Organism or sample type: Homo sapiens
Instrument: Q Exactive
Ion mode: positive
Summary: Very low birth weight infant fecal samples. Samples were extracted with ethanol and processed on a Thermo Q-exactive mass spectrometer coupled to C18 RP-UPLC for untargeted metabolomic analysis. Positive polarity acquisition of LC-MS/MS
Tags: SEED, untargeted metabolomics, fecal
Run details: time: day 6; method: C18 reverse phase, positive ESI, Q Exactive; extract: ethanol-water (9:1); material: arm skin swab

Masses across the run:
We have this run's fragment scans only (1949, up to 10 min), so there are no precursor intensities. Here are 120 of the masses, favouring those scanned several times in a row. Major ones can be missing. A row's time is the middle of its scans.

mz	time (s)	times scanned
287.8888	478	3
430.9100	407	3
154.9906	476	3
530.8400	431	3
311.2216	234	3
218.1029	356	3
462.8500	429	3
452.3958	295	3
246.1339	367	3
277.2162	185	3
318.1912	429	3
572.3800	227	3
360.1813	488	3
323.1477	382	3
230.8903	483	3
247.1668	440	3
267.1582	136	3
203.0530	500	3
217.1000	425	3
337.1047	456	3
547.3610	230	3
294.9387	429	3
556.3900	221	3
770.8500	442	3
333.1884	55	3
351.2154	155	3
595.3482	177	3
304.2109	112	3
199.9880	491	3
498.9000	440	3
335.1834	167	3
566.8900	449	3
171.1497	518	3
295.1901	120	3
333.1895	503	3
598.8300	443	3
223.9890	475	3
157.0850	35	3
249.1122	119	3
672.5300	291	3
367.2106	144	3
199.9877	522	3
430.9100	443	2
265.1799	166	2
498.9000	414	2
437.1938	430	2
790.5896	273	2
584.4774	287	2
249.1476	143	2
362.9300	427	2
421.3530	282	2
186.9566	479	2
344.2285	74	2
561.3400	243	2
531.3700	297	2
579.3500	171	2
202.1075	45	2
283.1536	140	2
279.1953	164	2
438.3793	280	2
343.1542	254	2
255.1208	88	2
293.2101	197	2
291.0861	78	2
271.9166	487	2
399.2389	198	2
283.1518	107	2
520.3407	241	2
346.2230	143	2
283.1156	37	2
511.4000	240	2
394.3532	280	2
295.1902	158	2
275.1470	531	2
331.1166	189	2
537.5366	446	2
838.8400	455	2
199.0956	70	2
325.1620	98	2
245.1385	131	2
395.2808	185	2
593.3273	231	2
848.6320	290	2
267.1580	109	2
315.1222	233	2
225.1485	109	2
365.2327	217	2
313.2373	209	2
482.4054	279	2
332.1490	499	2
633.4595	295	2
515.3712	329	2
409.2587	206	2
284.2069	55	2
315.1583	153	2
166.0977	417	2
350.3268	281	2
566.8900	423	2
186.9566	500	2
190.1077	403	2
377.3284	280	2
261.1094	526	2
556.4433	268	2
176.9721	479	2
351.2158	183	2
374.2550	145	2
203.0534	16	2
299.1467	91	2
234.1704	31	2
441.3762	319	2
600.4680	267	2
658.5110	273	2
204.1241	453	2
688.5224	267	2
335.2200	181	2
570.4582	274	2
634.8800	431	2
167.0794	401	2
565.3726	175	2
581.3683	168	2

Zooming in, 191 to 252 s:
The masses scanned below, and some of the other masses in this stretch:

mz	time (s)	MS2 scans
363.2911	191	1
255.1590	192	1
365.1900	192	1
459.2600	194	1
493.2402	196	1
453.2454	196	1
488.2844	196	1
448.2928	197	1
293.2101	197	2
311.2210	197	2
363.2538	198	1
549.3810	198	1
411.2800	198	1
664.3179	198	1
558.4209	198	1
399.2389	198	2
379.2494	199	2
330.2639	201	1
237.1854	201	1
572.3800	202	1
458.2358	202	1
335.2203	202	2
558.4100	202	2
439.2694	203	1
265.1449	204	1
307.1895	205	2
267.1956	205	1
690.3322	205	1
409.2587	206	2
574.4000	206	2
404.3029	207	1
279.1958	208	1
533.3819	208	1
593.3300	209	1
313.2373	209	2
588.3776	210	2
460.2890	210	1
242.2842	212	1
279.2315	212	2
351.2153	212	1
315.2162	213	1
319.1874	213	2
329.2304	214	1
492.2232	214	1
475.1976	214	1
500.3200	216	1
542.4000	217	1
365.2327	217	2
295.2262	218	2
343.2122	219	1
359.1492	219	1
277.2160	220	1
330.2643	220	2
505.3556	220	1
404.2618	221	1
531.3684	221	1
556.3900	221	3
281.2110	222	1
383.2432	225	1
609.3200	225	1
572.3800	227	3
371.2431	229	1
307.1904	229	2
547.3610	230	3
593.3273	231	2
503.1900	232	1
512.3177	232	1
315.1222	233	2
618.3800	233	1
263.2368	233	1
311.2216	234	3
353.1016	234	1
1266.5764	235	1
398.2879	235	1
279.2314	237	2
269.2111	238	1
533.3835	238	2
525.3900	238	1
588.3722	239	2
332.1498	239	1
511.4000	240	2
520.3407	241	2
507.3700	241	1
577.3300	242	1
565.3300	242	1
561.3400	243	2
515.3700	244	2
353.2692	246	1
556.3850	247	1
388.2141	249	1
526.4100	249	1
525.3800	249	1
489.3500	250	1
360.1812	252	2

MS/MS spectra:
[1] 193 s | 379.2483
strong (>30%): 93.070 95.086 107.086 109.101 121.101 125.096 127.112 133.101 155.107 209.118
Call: The ion is C22H35O5+.
Assigned peaks: m/z 93.070 C7H9+; m/z 95.086 C7H11+; m/z 107.086 C8H11+; m/z 109.101 C8H13+; m/z 121.101 C9H13+; m/z 125.096 C8H13O+; m/z 127.112 C8H15O+; m/z 133.101 C10H13+; m/z 155.107 C9H15O2+; m/z 209.118 C12H17O3+

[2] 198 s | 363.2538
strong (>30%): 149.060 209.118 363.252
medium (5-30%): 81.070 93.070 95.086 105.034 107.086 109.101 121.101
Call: The ion is C22H35O4+.
Assigned peaks: m/z 81.070 C6H9+; m/z 93.070 C7H9+; m/z 95.086 C7H11+; m/z 105.034 C7H5O+; m/z 107.086 C8H11+; m/z 109.101 C8H13+; m/z 121.101 C9H13+; m/z 149.060 C9H9O2+; m/z 209.118 C12H17O3+; m/z 363.252 C22H35O4+ (precursor)

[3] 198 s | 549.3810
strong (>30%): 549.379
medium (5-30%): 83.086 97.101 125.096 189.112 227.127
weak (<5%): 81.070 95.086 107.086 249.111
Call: By mass alone: 107.086 C8H11+, 97.101 C7H13+, 95.086 C7H11+, 83.086 C6H11+, 81.070 C6H9+. Ranked ion formulas (unconfirmed): C32H53O7+, score 0.40.

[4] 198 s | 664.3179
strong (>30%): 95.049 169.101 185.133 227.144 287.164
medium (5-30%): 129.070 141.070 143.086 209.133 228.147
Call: C30H50NO15+; most likely C30H46O15 as [M+NH4]+. No structure assigned.
Assigned peaks: m/z 95.049 C6H7O+; m/z 129.070 C10H9+; m/z 141.070 C11H9+; m/z 143.086 C11H11+; m/z 169.101 C13H13+; m/z 185.133 C14H17+; m/z 209.133 C16H17+; m/z 227.144 C16H19O+; m/z 287.164 C18H23O3+

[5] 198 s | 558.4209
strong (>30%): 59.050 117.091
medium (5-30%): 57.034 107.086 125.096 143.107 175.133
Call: PPG (9), CC(O)COC(C)COC(C)COC(C)COC(C)COC(C)COC(C)COC(C)COC(C)CO; C27H56O10, [M+NH4]+. No standard was run.
Structure candidates for C27H56O10 [M+NH4]+, most likely first: PPG (9), CC(O)COC(C)COC(C)COC(C)COC(C)COC(C)COC(C)COC(C)COC(C)CO 0.91; something else 0.09
Assigned peaks: m/z 57.034 C3H5O+; m/z 59.050 C3H7O+; m/z 107.086 C8H11+; m/z 117.091 C6H13O2+; m/z 125.096 C8H13O+; m/z 143.107 C8H15O2+; m/z 175.133 C9H19O3+

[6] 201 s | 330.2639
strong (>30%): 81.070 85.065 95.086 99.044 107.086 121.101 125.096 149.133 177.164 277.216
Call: C18H36NO4+; most likely C18H32O4 as [M+NH4]+. No structure assigned.
Assigned peaks: m/z 81.070 C6H9+; m/z 85.065 C5H9O+; m/z 95.086 C7H11+; m/z 99.044 C5H7O2+; m/z 107.086 C8H11+; m/z 121.101 C9H13+; m/z 125.096 C8H13O+; m/z 149.133 C11H17+; m/z 177.164 C13H21+; m/z 277.216 C18H29O2+ (loss of 2 H2O + NH3)

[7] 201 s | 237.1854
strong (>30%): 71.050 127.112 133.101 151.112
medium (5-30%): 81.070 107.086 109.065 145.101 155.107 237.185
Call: The ion is C15H25O2+.
Assigned peaks: m/z 71.050 C4H7O+; m/z 81.070 C6H9+; m/z 107.086 C8H11+; m/z 109.065 C7H9O+; m/z 127.112 C8H15O+; m/z 133.101 C10H13+; m/z 151.112 C10H15O+ (loss of C5H10O); m/z 155.107 C9H15O2+ (loss of C6H10); m/z 237.185 C15H25O2+ (precursor)

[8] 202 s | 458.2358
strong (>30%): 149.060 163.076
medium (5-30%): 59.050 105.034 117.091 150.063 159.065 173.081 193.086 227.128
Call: C22H36NO9+; most likely C22H32O9 as [M+NH4]+. No structure assigned. Likely class: Benzene and substituted derivatives.
Assigned peaks: m/z 59.050 C3H7O+; m/z 105.034 C7H5O+; m/z 117.091 C6H13O2+; m/z 149.060 C9H9O2+; m/z 159.065 C7H11O4+; m/z 163.076 C10H11O2+; m/z 173.081 C8H13O4+; m/z 193.086 C11H13O3+; m/z 227.128 C12H19O4+

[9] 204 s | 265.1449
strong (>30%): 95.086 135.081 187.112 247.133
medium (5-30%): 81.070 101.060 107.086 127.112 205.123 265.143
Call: The ion is C15H21O4+.
Assigned peaks: m/z 81.070 C6H9+; m/z 95.086 C7H11+; m/z 101.060 C5H9O2+; m/z 107.086 C8H11+; m/z 127.112 C8H15O+; m/z 135.081 C9H11O+; m/z 187.112 C13H15O+ (loss of C2H6O3); m/z 205.123 C13H17O2+ (loss of C2H4O2); m/z 247.133 C15H19O3+ (loss of H2O); m/z 265.143 C15H21O4+ (precursor)

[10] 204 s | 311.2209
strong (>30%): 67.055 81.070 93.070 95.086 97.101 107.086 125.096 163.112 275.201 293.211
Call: The ion is C18H31O4+. Likely class: Fatty Acyls.
Assigned peaks: m/z 67.055 C5H7+; m/z 81.070 C6H9+; m/z 93.070 C7H9+; m/z 95.086 C7H11+; m/z 97.101 C7H13+; m/z 107.086 C8H11+; m/z 125.096 C8H13O+; m/z 163.112 C11H15O+; m/z 275.201 C18H27O2+ (loss of 2 H2O); m/z 293.211 C18H29O3+ (loss of H2O)

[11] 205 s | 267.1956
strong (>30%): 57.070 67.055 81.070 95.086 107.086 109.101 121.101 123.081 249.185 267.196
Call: C16H27O3+; most likely C16H26O3 as [M+H]+. No structure assigned.
Assigned peaks: m/z 57.070 C4H9+; m/z 67.055 C5H7+; m/z 81.070 C6H9+; m/z 95.086 C7H11+; m/z 107.086 C8H11+; m/z 109.101 C8H13+; m/z 121.101 C9H13+; m/z 123.081 C8H11O+; m/z 249.185 C16H25O2+ (loss of H2O); m/z 267.196 C16H27O3+ (precursor)

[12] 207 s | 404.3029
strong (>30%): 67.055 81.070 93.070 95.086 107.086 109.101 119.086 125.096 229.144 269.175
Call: C21H42NO6+; most likely C21H38O6 as [M+NH4]+. No structure assigned.
Assigned peaks: m/z 67.055 C5H7+; m/z 81.070 C6H9+; m/z 93.070 C7H9+; m/z 95.086 C7H11+; m/z 107.086 C8H11+; m/z 109.101 C8H13+; m/z 119.086 C9H11+; m/z 125.096 C8H13O+; m/z 229.144 C12H21O4+

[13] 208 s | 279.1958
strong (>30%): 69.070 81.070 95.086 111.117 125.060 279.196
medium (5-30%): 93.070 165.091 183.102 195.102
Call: The ion is C17H27O3+.
Assigned peaks: m/z 69.070 C5H9+; m/z 81.070 C6H9+; m/z 93.070 C7H9+; m/z 95.086 C7H11+; m/z 111.117 C8H15+; m/z 125.060 C7H9O2+; m/z 165.091 C10H13O2+; m/z 183.102 C10H15O3+ (loss of C7H12); m/z 195.102 C11H15O3+ (loss of C6H12); m/z 279.196 C17H27O3+ (precursor)

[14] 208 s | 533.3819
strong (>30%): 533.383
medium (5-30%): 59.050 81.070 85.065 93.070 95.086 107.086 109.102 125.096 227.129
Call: By mass alone: 109.102 C8H13+, 107.086 C8H11+, 95.086 C7H11+, 93.070 C7H9+, 85.065 C5H9O+, 81.070 C6H9+, 59.050 C3H7O+. Ranked ion formulas (unconfirmed): C32H53O6+, score 0.33.

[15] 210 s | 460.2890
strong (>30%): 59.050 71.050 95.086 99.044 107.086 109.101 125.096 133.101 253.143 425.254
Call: C23H42NO8+; most likely C23H38O8 as [M+NH4]+. No structure assigned.
Assigned peaks: m/z 59.050 C3H7O+; m/z 71.050 C4H7O+; m/z 95.086 C7H11+; m/z 99.044 C5H7O2+; m/z 107.086 C8H11+; m/z 109.101 C8H13+; m/z 125.096 C8H13O+; m/z 133.101 C10H13+; m/z 253.143 C14H21O4+; m/z 425.254 C23H37O7+ (loss of H2O + NH3)

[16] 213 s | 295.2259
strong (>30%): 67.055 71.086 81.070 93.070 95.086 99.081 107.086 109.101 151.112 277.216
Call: The ion is C18H31O3+. Likely class: Fatty Acyls.
Assigned peaks: m/z 67.055 C5H7+; m/z 71.086 C5H11+; m/z 81.070 C6H9+; m/z 93.070 C7H9+; m/z 95.086 C7H11+; m/z 99.081 C6H11O+; m/z 107.086 C8H11+; m/z 109.101 C8H13+; m/z 151.112 C10H15O+; m/z 277.216 C18H29O2+ (loss of H2O)

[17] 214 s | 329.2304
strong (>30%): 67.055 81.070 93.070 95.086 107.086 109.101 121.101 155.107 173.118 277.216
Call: The ion is C18H33O5+.
Assigned peaks: m/z 67.055 C5H7+; m/z 81.070 C6H9+; m/z 93.070 C7H9+; m/z 95.086 C7H11+; m/z 107.086 C8H11+; m/z 109.101 C8H13+; m/z 121.101 C9H13+; m/z 155.107 C9H15O2+; m/z 173.118 C9H17O3+

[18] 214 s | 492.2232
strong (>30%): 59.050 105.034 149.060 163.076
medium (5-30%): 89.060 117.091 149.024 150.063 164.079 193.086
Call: C25H34NO9+; most likely C25H30O9 as [M+NH4]+. No structure assigned. Likely class: Benzene and substituted derivatives.
Assigned peaks: m/z 59.050 C3H7O+; m/z 89.060 C4H9O2+; m/z 105.034 C7H5O+; m/z 117.091 C6H13O2+; m/z 149.024 C8H5O3+; m/z 149.060 C9H9O2+; m/z 163.076 C10H11O2+; m/z 193.086 C11H13O3+

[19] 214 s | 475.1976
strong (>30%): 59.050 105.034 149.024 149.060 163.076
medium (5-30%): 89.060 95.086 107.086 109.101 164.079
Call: Appears at about the same time as scan 18, and together they fit one molecule, C25H30O9, as [M+NH4]+ there and [M+H]+ here. Tentatively O=C(OCCOCCOCCOCCOCCOC(=O)c1ccccc1)C(=O)c1ccccc1 or a related isomer (C25H30O9, [M+H]+).
Structure candidates for C25H30O9 [M+H]+, most likely first: O=C(OCCOCCOCCOCCOCCOC(=O)c1ccccc1)C(=O)c1ccccc1 0.16; something else 0.84
Assigned peaks: m/z 59.050 C3H7O+; m/z 89.060 C4H9O2+; m/z 95.086 C7H11+; m/z 105.034 C7H5O+; m/z 107.086 C8H11+; m/z 109.101 C8H13+; m/z 149.024 C8H5O3+; m/z 149.060 C9H9O2+; m/z 163.076 C10H11O2+

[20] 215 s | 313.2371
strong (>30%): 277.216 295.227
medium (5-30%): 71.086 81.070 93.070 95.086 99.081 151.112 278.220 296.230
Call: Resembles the [M+H-H2O]+ spectrum of FA 18:2;O3 (m/z 311.2217); the precursor differs by +H2. That gives C18H33O4+. Probably two more hydrogens (a reduced form); the site is not known. The scaffold is a hypothesis.
Assigned peaks: m/z 71.086 C5H11+; m/z 81.070 C6H9+; m/z 93.070 C7H9+; m/z 95.086 C7H11+; m/z 99.081 C6H11O+; m/z 151.112 C10H15O+; m/z 277.216 C18H29O2+ (loss of 2 H2O); m/z 295.227 C18H31O3+ (loss of H2O)

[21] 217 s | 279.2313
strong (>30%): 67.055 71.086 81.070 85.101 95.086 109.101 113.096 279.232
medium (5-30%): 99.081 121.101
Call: The ion is C18H31O2+. Likely class: Fatty Acyls.
Assigned peaks: m/z 67.055 C5H7+; m/z 71.086 C5H11+; m/z 81.070 C6H9+; m/z 85.101 C6H13+; m/z 95.086 C7H11+; m/z 99.081 C6H11O+; m/z 109.101 C8H13+; m/z 113.096 C7H13O+; m/z 121.101 C9H13+; m/z 279.232 C18H31O2+ (precursor)

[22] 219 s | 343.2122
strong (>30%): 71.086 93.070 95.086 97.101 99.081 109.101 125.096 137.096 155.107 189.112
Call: The ion is C18H31O6+.
Assigned peaks: m/z 71.086 C5H11+; m/z 93.070 C7H9+; m/z 95.086 C7H11+; m/z 97.101 C7H13+; m/z 99.081 C6H11O+; m/z 109.101 C8H13+; m/z 125.096 C8H13O+; m/z 137.096 C9H13O+; m/z 155.107 C9H15O2+; m/z 189.112 C9H17O4+

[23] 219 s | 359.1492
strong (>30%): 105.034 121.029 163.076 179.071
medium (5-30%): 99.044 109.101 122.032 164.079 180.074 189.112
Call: C20H23O6+; most likely C20H22O6 as [M+H]+. No structure assigned.
Assigned peaks: m/z 99.044 C5H7O2+; m/z 105.034 C7H5O+; m/z 109.101 C8H13+; m/z 121.029 C7H5O2+; m/z 163.076 C10H11O2+; m/z 179.071 C10H11O3+; m/z 189.112 C9H17O4+

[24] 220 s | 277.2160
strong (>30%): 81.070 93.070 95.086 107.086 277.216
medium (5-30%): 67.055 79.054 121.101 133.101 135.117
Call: The ion is C18H29O2+.
Assigned peaks: m/z 67.055 C5H7+; m/z 79.054 C6H7+; m/z 81.070 C6H9+; m/z 93.070 C7H9+; m/z 95.086 C7H11+; m/z 107.086 C8H11+; m/z 121.101 C9H13+; m/z 133.101 C10H13+; m/z 135.117 C10H15+; m/z 277.216 C18H29O2+ (precursor)

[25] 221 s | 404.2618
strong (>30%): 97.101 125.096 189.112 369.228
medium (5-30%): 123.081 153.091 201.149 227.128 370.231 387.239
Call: C20H38NO7+; most likely C20H34O7 as [M+NH4]+. No structure assigned.
Assigned peaks: m/z 97.101 C7H13+; m/z 123.081 C8H11O+; m/z 125.096 C8H13O+; m/z 153.091 C9H13O2+; m/z 189.112 C9H17O4+; m/z 201.149 C11H21O3+; m/z 227.128 C12H19O4+; m/z 369.228 C20H33O6+ (loss of H2O + NH3); m/z 387.239 C20H35O7+ (loss of NH3)

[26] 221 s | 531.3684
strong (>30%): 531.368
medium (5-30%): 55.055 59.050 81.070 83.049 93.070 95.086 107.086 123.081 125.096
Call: Tentative composition C32H51O6+.
Assigned peaks: m/z 55.055 C4H7+; m/z 59.050 C3H7O+; m/z 81.070 C6H9+; m/z 83.049 C5H7O+; m/z 93.070 C7H9+; m/z 95.086 C7H11+; m/z 107.086 C8H11+; m/z 123.081 C8H11O+; m/z 125.096 C8H13O+; m/z 531.368 C32H51O6+ (precursor)

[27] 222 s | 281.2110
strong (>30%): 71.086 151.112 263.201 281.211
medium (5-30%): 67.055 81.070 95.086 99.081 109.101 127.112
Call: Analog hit: FA 18:3;O2 | [M+H-H2O]+ | delta -12.0000 | -C. Ion formula C17H29O3+. Treat the relationship as a lead only.
Assigned peaks: m/z 67.055 C5H7+; m/z 71.086 C5H11+; m/z 81.070 C6H9+; m/z 95.086 C7H11+; m/z 99.081 C6H11O+; m/z 109.101 C8H13+; m/z 151.112 C10H15O+; m/z 263.201 C17H27O2+ (loss of H2O); m/z 281.211 C17H29O3+ (precursor)

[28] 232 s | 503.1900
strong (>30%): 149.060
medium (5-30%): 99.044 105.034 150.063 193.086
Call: The ion is C26H31O10+. Likely class: Benzene and substituted derivatives.
Assigned peaks: m/z 99.044 C5H7O2+; m/z 105.034 C7H5O+; m/z 149.060 C9H9O2+; m/z 193.086 C11H13O3+

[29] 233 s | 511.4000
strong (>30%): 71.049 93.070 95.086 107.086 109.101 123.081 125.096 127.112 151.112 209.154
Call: The ion is C30H55O6+. Likely class: Prenol lipids.
Assigned peaks: m/z 71.049 C4H7O+; m/z 93.070 C7H9+; m/z 95.086 C7H11+; m/z 107.086 C8H11+; m/z 109.101 C8H13+; m/z 123.081 C8H11O+; m/z 125.096 C8H13O+; m/z 127.112 C8H15O+; m/z 151.112 C10H15O+; m/z 209.154 C13H21O2+

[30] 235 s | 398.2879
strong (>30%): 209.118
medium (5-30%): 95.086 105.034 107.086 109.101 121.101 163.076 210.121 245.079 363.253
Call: C22H40NO5+; most likely C22H36O5 as [M+NH4]+. No structure assigned.
Assigned peaks: m/z 95.086 C7H11+; m/z 105.034 C7H5O+; m/z 107.086 C8H11+; m/z 109.101 C8H13+; m/z 121.101 C9H13+; m/z 163.076 C10H11O2+; m/z 209.118 C12H17O3+; m/z 363.253 C22H35O4+ (loss of H2O + NH3)

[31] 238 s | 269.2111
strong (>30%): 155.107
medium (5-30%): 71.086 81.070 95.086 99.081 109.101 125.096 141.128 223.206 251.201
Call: A weak lead: FA 16:2;O, C16H28O3, [M+H]+.
Assigned peaks: m/z 71.086 C5H11+; m/z 81.070 C6H9+; m/z 95.086 C7H11+; m/z 99.081 C6H11O+; m/z 109.101 C8H13+; m/z 125.096 C8H13O+; m/z 141.128 C9H17O+; m/z 155.107 C9H15O2+; m/z 223.206 C15H27O+ (loss of CH2O2); m/z 251.201 C16H27O2+ (loss of H2O)

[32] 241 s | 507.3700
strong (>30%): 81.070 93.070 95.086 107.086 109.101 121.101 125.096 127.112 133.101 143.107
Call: By mass alone: 143.107 C8H15O2+, 133.101 C10H13+, 121.101 C9H13+, 109.101 C8H13+, 107.086 C8H11+, 95.086 C7H11+, 93.070 C7H9+, 81.070 C6H9+.

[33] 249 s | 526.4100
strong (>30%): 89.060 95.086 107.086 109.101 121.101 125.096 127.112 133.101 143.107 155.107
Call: C30H56NO6+; most likely C30H52O6 as [M+NH4]+. No structure assigned. Likely class: Prenol lipids.
Assigned peaks: m/z 95.086 C7H11+; m/z 107.086 C8H11+; m/z 109.101 C8H13+; m/z 121.101 C9H13+; m/z 125.096 C8H13O+; m/z 127.112 C8H15O+; m/z 133.101 C10H13+; m/z 143.107 C8H15O2+; m/z 155.107 C9H15O2+

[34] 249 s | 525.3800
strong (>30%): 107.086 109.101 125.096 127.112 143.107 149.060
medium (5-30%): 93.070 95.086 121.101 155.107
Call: C30H53O7+; most likely C30H52O7 as [M+H]+. No structure assigned. This scan alone may not settle the call.
Assigned peaks: m/z 93.070 C7H9+; m/z 95.086 C7H11+; m/z 107.086 C8H11+; m/z 109.101 C8H13+; m/z 121.101 C9H13+; m/z 125.096 C8H13O+; m/z 127.112 C8H15O+; m/z 143.107 C8H15O2+; m/z 149.060 C9H9O2+; m/z 155.107 C9H15O2+

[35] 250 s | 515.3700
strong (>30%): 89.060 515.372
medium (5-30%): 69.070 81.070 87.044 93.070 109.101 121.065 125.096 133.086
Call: By mass alone: 109.101 C8H13+, 93.070 C7H9+, 89.060 C4H9O2+, 87.044 C4H7O2+, 81.070 C6H9+, 69.070 C5H9+. Often a marker: 89.060 (polyethylene glycol unit); isomers are possible. Ranked ion formulas (unconfirmed): C27H51N2O7+, score 0.28.

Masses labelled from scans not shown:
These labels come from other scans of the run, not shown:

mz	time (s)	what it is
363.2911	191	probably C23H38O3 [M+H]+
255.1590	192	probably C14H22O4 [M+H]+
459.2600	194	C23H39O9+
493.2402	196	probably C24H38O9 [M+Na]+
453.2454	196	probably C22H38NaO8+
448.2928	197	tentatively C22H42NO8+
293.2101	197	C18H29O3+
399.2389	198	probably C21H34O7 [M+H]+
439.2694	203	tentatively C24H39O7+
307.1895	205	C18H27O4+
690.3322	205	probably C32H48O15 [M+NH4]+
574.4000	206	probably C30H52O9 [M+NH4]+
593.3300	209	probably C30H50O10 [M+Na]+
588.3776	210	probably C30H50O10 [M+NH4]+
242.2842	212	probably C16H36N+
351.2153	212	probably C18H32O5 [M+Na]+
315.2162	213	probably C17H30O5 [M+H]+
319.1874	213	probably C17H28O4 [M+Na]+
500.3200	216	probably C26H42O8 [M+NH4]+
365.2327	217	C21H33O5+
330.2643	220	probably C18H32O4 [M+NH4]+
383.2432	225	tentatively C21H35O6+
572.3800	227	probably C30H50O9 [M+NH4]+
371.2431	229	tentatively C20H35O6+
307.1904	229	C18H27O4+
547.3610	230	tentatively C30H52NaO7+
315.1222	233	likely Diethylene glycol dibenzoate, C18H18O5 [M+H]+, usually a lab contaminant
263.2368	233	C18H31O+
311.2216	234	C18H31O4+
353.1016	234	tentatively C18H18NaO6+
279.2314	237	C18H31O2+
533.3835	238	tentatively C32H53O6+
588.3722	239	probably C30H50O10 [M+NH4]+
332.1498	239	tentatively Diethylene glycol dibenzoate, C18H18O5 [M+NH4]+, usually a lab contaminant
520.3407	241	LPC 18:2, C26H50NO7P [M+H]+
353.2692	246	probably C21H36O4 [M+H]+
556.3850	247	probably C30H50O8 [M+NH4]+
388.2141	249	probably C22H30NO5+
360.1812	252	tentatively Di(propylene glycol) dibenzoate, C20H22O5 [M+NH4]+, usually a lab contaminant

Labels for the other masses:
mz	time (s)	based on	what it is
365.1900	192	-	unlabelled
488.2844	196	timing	probably [M+NH4]+ of the molecule that gives 493.2402 (C24H38O9)
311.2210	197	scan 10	C18H31O4+
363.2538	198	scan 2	C22H35O4+
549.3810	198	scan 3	unlabelled
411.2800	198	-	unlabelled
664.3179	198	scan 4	probably C30H46O15 [M+NH4]+
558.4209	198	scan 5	PPG (9), C27H56O10 [M+NH4]+, usually a lab contaminant
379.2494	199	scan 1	C22H35O5+
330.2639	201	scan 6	probably C18H32O4 [M+NH4]+
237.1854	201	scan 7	C15H25O2+
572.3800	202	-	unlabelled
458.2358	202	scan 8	probably C22H32O9 [M+NH4]+
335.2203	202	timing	probably [M+Na]+ of the molecule that gives 330.2639 (C18H32O4)
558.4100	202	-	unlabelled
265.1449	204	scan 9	C15H21O4+
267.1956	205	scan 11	probably C16H26O3 [M+H]+
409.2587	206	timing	probably [M+Na]+ of the molecule that gives 404.3029 (C21H38O6)
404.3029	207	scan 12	probably C21H38O6 [M+NH4]+
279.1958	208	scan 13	C17H27O3+
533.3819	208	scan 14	unlabelled
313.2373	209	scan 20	C18H33O4+
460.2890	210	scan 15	probably C23H38O8 [M+NH4]+
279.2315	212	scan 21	C18H31O2+
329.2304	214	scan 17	C18H33O5+
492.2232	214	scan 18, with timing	probably [M+NH4]+ of the molecule that gives 475.1976 (C25H30O9), usually a lab contaminant
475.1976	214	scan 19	tentatively O=C(OCCOCCOCCOCCOCCOC(=O)c1ccccc1)C(=O)c1ccccc1 or an isomer, C25H30O9 [M+H]+, usually a lab contaminant
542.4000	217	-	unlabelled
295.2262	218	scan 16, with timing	probably [M+H-H2O]+ of the molecule that gives 330.2643 (C18H32O4)
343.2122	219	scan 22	C18H31O6+
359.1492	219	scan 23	probably C20H22O6 [M+H]+
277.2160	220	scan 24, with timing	probably [M+H-2H2O]+ of the molecule that gives 330.2643 (C18H32O4)
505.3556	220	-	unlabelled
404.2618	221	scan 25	probably C20H34O7 [M+NH4]+
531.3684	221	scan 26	tentatively C32H51O6+
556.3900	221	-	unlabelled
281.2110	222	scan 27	C17H29O3+
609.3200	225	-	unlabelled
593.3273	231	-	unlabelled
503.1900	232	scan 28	C26H31O10+
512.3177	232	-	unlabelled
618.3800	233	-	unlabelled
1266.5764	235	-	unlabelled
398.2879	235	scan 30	probably C22H36O5 [M+NH4]+
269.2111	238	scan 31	tentatively FA 16:2;O, C16H28O3 [M+H]+
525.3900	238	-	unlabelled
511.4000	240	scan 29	C30H55O6+
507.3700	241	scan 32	unlabelled
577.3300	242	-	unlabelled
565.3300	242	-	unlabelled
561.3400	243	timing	probably [M+Na]+ of the molecule that gives 556.3850 (C30H50O8)
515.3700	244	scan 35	unlabelled
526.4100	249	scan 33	probably C30H52O6 [M+NH4]+
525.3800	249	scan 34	probably C30H52O7 [M+H]+
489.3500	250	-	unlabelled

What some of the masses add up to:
- At 196 s, 2 masses probably come from one molecule, C24H38O9: 493.2402 [M+Na]+ and 488.2844 [M+NH4]+.
- At 201 s, 2 masses probably come from one molecule, C18H32O4: 330.2639 [M+NH4]+ and 335.2203 [M+Na]+.
- At 207 s, 2 masses probably come from one molecule, C21H38O6: 404.3029 [M+NH4]+ and 409.2587 [M+Na]+.
- At 214 s, 2 masses probably come from one molecule, tentatively O=C(OCCOCCOCCOCCOCCOC(=O)c1ccccc1)C(=O)c1ccccc1 or an isomer (C25H30O9), usually a lab contaminant: 475.1976 [M+H]+ and 492.2232 [M+NH4]+.
- At 220 s, 3 masses probably come from one molecule, C18H32O4: 330.2643 [M+NH4]+, 295.2262 [M+H-H2O]+ and 277.2160 [M+H-2H2O]+.
- At 247 s, 2 masses probably come from one molecule, C30H50O8: 556.3850 [M+NH4]+ and 561.3400 [M+Na]+.